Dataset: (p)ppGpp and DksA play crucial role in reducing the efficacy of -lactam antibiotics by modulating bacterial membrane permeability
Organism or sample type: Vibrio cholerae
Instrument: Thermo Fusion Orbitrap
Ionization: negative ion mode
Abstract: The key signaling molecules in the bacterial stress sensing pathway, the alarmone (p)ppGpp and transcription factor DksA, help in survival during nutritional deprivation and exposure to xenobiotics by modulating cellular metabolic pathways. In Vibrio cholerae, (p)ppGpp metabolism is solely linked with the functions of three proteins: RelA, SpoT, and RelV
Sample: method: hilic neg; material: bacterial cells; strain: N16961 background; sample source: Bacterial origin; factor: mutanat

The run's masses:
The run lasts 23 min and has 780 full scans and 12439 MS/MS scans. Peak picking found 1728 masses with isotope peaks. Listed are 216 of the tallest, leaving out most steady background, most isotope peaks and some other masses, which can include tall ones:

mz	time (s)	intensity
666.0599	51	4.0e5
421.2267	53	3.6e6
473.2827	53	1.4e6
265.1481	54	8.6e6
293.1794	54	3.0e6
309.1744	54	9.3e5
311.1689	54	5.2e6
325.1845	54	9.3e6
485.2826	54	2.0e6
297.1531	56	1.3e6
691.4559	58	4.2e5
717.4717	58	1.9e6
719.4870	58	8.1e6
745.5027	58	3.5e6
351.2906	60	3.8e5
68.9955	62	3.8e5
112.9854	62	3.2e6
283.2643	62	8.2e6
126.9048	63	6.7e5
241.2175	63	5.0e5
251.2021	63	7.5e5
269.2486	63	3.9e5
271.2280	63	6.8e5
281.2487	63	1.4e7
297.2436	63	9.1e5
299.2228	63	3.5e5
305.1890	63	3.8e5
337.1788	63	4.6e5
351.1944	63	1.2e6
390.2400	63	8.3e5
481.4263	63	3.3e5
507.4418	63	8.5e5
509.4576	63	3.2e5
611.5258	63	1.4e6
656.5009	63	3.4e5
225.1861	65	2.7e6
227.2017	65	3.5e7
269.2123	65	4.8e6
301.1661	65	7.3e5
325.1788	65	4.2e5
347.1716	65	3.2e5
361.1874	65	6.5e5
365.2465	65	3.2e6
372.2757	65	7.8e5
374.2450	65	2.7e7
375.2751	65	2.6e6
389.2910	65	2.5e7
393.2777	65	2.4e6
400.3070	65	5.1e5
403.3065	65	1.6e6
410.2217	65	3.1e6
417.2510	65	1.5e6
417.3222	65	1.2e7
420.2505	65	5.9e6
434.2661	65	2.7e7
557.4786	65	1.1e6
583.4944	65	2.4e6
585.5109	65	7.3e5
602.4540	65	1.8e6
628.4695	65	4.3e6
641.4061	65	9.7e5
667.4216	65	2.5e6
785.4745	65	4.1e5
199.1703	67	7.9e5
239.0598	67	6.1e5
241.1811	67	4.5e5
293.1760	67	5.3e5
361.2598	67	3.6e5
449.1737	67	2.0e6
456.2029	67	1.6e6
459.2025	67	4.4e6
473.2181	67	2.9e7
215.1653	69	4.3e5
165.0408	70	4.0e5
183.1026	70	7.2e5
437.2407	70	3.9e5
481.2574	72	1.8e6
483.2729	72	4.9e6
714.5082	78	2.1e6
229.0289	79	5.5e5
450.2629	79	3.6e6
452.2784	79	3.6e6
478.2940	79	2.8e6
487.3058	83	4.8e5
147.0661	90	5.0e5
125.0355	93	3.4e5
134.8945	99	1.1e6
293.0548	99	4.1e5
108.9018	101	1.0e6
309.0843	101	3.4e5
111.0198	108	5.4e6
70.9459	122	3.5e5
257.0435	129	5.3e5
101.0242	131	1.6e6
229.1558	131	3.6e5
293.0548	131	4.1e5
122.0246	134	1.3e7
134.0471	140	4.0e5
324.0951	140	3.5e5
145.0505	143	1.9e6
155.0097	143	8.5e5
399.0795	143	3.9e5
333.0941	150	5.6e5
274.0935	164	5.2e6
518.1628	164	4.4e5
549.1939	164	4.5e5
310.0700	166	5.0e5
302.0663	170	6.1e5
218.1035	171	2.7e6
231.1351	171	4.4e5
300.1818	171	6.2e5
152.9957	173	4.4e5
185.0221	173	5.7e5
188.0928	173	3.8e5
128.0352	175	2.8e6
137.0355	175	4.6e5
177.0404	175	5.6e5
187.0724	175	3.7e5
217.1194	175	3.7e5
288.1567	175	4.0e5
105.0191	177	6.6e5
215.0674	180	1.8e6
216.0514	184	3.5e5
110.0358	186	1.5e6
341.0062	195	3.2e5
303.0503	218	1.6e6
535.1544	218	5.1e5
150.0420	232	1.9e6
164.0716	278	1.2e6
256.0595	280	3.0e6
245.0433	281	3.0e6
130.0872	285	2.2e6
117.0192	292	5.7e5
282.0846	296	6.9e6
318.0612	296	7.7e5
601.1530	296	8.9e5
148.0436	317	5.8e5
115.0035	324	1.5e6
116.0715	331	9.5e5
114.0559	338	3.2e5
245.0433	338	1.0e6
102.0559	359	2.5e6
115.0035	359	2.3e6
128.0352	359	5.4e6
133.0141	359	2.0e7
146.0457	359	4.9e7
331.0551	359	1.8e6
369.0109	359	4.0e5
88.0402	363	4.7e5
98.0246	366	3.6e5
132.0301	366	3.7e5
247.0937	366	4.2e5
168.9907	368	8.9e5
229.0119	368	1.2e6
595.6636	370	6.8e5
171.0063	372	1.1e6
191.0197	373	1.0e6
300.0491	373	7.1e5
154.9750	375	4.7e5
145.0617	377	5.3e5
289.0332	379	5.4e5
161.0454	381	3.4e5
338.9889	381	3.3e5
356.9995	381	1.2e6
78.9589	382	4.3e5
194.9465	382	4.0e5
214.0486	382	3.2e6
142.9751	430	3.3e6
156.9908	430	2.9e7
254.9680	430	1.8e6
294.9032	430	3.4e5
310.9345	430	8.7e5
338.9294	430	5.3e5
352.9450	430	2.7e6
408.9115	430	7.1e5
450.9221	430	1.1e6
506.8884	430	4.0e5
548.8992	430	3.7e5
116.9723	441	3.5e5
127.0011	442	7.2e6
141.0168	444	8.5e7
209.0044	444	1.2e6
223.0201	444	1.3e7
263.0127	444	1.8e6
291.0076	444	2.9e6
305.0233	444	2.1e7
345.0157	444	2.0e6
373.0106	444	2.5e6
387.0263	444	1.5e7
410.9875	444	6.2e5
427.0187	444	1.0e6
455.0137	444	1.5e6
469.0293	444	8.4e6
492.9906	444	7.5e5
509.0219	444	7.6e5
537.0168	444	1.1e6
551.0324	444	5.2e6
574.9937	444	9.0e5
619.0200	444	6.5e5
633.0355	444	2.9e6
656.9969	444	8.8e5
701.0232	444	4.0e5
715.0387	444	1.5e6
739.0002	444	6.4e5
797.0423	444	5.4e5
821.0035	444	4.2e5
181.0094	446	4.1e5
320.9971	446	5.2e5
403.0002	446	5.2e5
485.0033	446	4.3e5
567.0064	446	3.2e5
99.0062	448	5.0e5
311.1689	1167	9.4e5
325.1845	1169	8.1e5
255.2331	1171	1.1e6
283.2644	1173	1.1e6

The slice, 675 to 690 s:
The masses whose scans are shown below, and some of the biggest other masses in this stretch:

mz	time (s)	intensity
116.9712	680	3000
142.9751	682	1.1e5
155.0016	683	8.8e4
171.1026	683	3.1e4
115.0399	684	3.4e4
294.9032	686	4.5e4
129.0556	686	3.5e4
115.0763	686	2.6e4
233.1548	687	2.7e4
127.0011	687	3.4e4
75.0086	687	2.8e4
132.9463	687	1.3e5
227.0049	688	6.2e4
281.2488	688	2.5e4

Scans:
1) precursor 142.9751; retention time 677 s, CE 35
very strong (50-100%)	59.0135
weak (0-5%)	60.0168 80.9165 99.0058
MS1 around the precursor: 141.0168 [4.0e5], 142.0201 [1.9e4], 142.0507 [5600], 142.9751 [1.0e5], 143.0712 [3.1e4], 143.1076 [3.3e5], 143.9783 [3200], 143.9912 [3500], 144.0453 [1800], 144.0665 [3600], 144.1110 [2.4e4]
Best ion formula, uncertain: C2H4ClO5-. This ion alone may not settle the call. The spectrum may be mixed.

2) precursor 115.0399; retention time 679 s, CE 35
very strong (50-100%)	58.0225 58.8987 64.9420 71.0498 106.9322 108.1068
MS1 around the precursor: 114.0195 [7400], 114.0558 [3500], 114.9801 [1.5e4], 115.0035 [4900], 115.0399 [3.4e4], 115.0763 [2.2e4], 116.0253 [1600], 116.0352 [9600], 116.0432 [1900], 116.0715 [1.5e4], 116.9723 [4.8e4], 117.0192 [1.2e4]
Best ion formula, uncertain: C5H7O3-. A better scan would help confirm this. Much of the strong signal is not assigned to this ion. The spectrum may be mixed.

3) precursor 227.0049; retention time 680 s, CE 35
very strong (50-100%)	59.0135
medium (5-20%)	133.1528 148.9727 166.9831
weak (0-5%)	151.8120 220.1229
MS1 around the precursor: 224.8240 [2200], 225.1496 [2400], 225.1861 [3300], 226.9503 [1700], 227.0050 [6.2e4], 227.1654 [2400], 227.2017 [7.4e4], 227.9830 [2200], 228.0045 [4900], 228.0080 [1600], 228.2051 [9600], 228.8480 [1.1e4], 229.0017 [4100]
Formula candidates: C6H11O5S2-, score 0.09. The spectrum may be mixed.

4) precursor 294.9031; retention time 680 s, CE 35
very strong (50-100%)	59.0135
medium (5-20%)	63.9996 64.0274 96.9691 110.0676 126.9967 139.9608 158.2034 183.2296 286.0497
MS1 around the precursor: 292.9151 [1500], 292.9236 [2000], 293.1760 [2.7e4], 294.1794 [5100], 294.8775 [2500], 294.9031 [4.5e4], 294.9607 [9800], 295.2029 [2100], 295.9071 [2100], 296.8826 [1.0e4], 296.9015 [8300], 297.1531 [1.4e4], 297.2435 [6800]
Likely salt cluster ion: C4H6O8ClK2-. A better scan would help confirm this.

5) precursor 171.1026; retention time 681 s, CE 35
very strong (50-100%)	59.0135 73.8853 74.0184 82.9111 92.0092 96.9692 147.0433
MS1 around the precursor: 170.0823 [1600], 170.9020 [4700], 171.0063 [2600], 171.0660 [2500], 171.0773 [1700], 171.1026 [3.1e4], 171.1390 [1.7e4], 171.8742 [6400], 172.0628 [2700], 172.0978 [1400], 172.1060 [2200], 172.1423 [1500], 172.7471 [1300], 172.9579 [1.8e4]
Best ion formula, uncertain: C9H15O3-. A better scan would help confirm this. Much of the strong signal is not assigned to this ion.

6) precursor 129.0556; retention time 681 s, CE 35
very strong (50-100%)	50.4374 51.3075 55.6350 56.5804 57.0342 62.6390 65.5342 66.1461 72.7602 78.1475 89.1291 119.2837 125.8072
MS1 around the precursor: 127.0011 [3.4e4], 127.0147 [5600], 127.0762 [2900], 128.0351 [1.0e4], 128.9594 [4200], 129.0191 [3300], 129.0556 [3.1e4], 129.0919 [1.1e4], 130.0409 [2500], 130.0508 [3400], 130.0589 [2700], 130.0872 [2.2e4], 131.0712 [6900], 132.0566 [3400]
Composition C6H9O3-; not identified further. A better scan would help confirm this. Much of the strong signal is not assigned to this ion.

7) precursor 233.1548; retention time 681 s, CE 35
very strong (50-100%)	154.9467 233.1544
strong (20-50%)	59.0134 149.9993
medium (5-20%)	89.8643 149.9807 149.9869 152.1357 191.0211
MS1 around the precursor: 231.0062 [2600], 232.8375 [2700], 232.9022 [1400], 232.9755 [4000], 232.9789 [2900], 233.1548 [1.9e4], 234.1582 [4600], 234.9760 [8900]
Best ion formula, uncertain: C15H21O2-. A better scan would help confirm this. Much of the strong signal is not assigned to this ion.

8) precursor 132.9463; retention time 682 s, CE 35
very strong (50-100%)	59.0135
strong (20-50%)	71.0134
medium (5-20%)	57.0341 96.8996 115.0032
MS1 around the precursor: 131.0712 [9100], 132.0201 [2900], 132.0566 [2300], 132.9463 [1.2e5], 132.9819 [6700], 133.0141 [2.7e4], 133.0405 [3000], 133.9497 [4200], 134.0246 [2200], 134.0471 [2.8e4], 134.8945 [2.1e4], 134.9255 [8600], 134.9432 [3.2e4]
Unassigned.

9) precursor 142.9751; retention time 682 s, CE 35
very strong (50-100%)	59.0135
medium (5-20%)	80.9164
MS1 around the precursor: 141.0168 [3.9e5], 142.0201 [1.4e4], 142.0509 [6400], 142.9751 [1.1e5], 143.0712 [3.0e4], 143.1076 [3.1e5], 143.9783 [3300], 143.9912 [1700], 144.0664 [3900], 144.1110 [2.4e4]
Best ion formula, uncertain: C2H4ClO5-. This ion alone may not settle the call. The spectrum may be mixed.

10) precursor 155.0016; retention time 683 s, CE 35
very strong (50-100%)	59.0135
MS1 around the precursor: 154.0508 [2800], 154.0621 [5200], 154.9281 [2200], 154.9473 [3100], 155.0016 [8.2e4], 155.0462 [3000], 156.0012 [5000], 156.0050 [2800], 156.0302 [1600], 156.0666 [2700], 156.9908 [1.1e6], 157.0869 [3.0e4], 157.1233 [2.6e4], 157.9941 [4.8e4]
Best ion formula, uncertain: C3H7O5S-. This spectrum alone may not be enough to confirm it.
Ranked candidates for C3H8O5S [M-H]-:
- 45% LLQ, O=S(=O)(O)CC(O)CO
- 3% 2,2-dihydroxypropane-1-sulfonic acid, CC(O)(O)CS(=O)(=O)O
- 52% not listed
Fragment ions:
- m/z 59.0135 C2H3O2- (CH4O3S lost)

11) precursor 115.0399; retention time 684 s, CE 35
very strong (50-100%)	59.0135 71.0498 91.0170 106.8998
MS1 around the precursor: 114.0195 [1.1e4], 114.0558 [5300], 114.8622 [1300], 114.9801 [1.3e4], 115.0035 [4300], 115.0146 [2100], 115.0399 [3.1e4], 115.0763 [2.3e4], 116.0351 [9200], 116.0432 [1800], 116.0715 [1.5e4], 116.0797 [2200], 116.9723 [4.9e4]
Likely formula C5H8O3 ([M-H]-, ion C5H7O3-). The spectrum may be mixed.
Ranked candidates for C5H8O3 [M-H]-:
- 25% 5-oxopentanoate, O=CCCCC(=O)O
- 8% 4-hydroxypent-2-enoic acid, CC(O)C=CC(=O)O
- 4% 3-Oxopentanoic acid, CCC(=O)CC(=O)O
- 63% not listed
Fragment ions:
- m/z 71.0498 C4H7O- (CO2 lost)
- m/z 59.0135 C2H3O2- (C3H4O lost)

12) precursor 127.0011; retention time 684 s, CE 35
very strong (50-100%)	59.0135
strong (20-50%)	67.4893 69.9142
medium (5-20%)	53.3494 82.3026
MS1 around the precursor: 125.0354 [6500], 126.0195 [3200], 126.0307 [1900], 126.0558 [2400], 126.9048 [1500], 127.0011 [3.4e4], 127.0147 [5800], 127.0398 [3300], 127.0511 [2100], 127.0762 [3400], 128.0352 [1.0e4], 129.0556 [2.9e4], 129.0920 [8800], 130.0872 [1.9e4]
Likely formula C3H6O4 ([M+Na-2H]-, ion C3H4NaO4-). This ion alone may not settle the call.
Fragment ions:
- m/z 59.0135 C2H3O2- (CHNaO2 lost)

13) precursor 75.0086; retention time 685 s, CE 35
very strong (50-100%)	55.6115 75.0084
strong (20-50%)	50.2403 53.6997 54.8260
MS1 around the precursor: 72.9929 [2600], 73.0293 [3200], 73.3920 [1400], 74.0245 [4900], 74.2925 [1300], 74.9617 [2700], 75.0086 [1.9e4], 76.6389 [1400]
Composition C2H3O3-; not identified further. May be an in-source fragment. Much of the strong signal is not assigned to this ion.

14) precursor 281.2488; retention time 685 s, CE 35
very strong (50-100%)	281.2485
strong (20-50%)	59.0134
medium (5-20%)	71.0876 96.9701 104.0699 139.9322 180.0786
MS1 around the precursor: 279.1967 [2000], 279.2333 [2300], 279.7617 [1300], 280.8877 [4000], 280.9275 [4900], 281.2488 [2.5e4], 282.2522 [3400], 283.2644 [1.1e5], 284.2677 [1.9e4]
Best ion formula, uncertain: C18H33O2-. A better scan would help confirm this.

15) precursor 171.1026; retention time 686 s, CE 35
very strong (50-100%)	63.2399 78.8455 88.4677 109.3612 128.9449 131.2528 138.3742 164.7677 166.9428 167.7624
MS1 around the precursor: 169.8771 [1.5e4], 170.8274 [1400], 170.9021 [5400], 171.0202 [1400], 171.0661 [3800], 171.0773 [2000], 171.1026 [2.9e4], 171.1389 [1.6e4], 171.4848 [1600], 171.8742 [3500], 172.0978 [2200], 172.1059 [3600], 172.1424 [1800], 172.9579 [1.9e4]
Best ion formula, uncertain: C9H15O3-. A better scan would help confirm this. Much of the strong signal is not assigned to this ion. The spectrum may be mixed.

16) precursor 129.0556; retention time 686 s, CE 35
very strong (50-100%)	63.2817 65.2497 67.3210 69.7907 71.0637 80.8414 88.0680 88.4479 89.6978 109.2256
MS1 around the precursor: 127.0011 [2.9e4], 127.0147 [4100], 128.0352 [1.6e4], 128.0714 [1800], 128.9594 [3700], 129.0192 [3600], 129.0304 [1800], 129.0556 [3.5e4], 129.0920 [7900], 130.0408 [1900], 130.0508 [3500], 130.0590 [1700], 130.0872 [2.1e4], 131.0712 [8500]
Best ion formula, uncertain: C6H9O3-. A better scan would help confirm this. Much of the strong signal is not assigned to this ion.

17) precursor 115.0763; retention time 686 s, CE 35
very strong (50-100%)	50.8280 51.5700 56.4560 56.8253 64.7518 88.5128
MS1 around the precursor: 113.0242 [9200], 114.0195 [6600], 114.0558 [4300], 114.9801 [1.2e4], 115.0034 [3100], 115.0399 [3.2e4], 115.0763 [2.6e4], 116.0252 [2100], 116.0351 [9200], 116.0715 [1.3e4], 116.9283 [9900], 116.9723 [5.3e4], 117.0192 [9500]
Best ion formula, uncertain: C6H11O2-. A better scan would help confirm this. Much of the strong signal is not assigned to this ion. The spectrum may be mixed.

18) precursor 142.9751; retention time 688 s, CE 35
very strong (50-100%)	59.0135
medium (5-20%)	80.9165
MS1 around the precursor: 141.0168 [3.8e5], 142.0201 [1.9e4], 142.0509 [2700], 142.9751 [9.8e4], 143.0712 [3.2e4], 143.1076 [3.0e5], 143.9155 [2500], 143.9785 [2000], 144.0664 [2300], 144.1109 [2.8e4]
Best ion formula, uncertain: C2H4ClO5-. This ion alone may not settle the call. The spectrum may be mixed.

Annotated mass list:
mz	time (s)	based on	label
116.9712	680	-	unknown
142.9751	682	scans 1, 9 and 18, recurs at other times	tentatively C2H4ClO5- (the spectrum may be mixed) (perhaps background, or a peak's tail)
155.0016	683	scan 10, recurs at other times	tentatively C3H7O5S- (perhaps background, or a peak's tail)
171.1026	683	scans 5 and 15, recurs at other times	tentatively C9H15O3- (the spectrum may be mixed) (perhaps background, or a peak's tail)
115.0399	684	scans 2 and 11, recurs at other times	probably C5H8O3 [M-H]- (the spectrum may be mixed) (perhaps background, or a peak's tail)
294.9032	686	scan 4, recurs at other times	probably a salt cluster ion (perhaps background, or a peak's tail)
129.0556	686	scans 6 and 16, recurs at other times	probably C6H9O3- (the spectrum may be mixed) (perhaps background, or a peak's tail)
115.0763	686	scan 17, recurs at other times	tentatively C6H11O2- (the spectrum may be mixed) (perhaps background, or a peak's tail)
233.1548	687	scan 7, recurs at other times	tentatively C15H21O2- (the spectrum may be mixed) (perhaps background, or a peak's tail)
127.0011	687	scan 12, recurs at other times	probably C3H6O4 [M+Na-2H]- (perhaps background, or a peak's tail)
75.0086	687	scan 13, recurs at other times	probably C2H3O3- (the spectrum may be mixed) (perhaps background, or a peak's tail)
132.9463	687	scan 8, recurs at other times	unknown (perhaps background, or a peak's tail)
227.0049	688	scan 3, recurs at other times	unknown (perhaps background, or a peak's tail)
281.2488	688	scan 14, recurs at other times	tentatively C18H33O2- (perhaps background, or a peak's tail)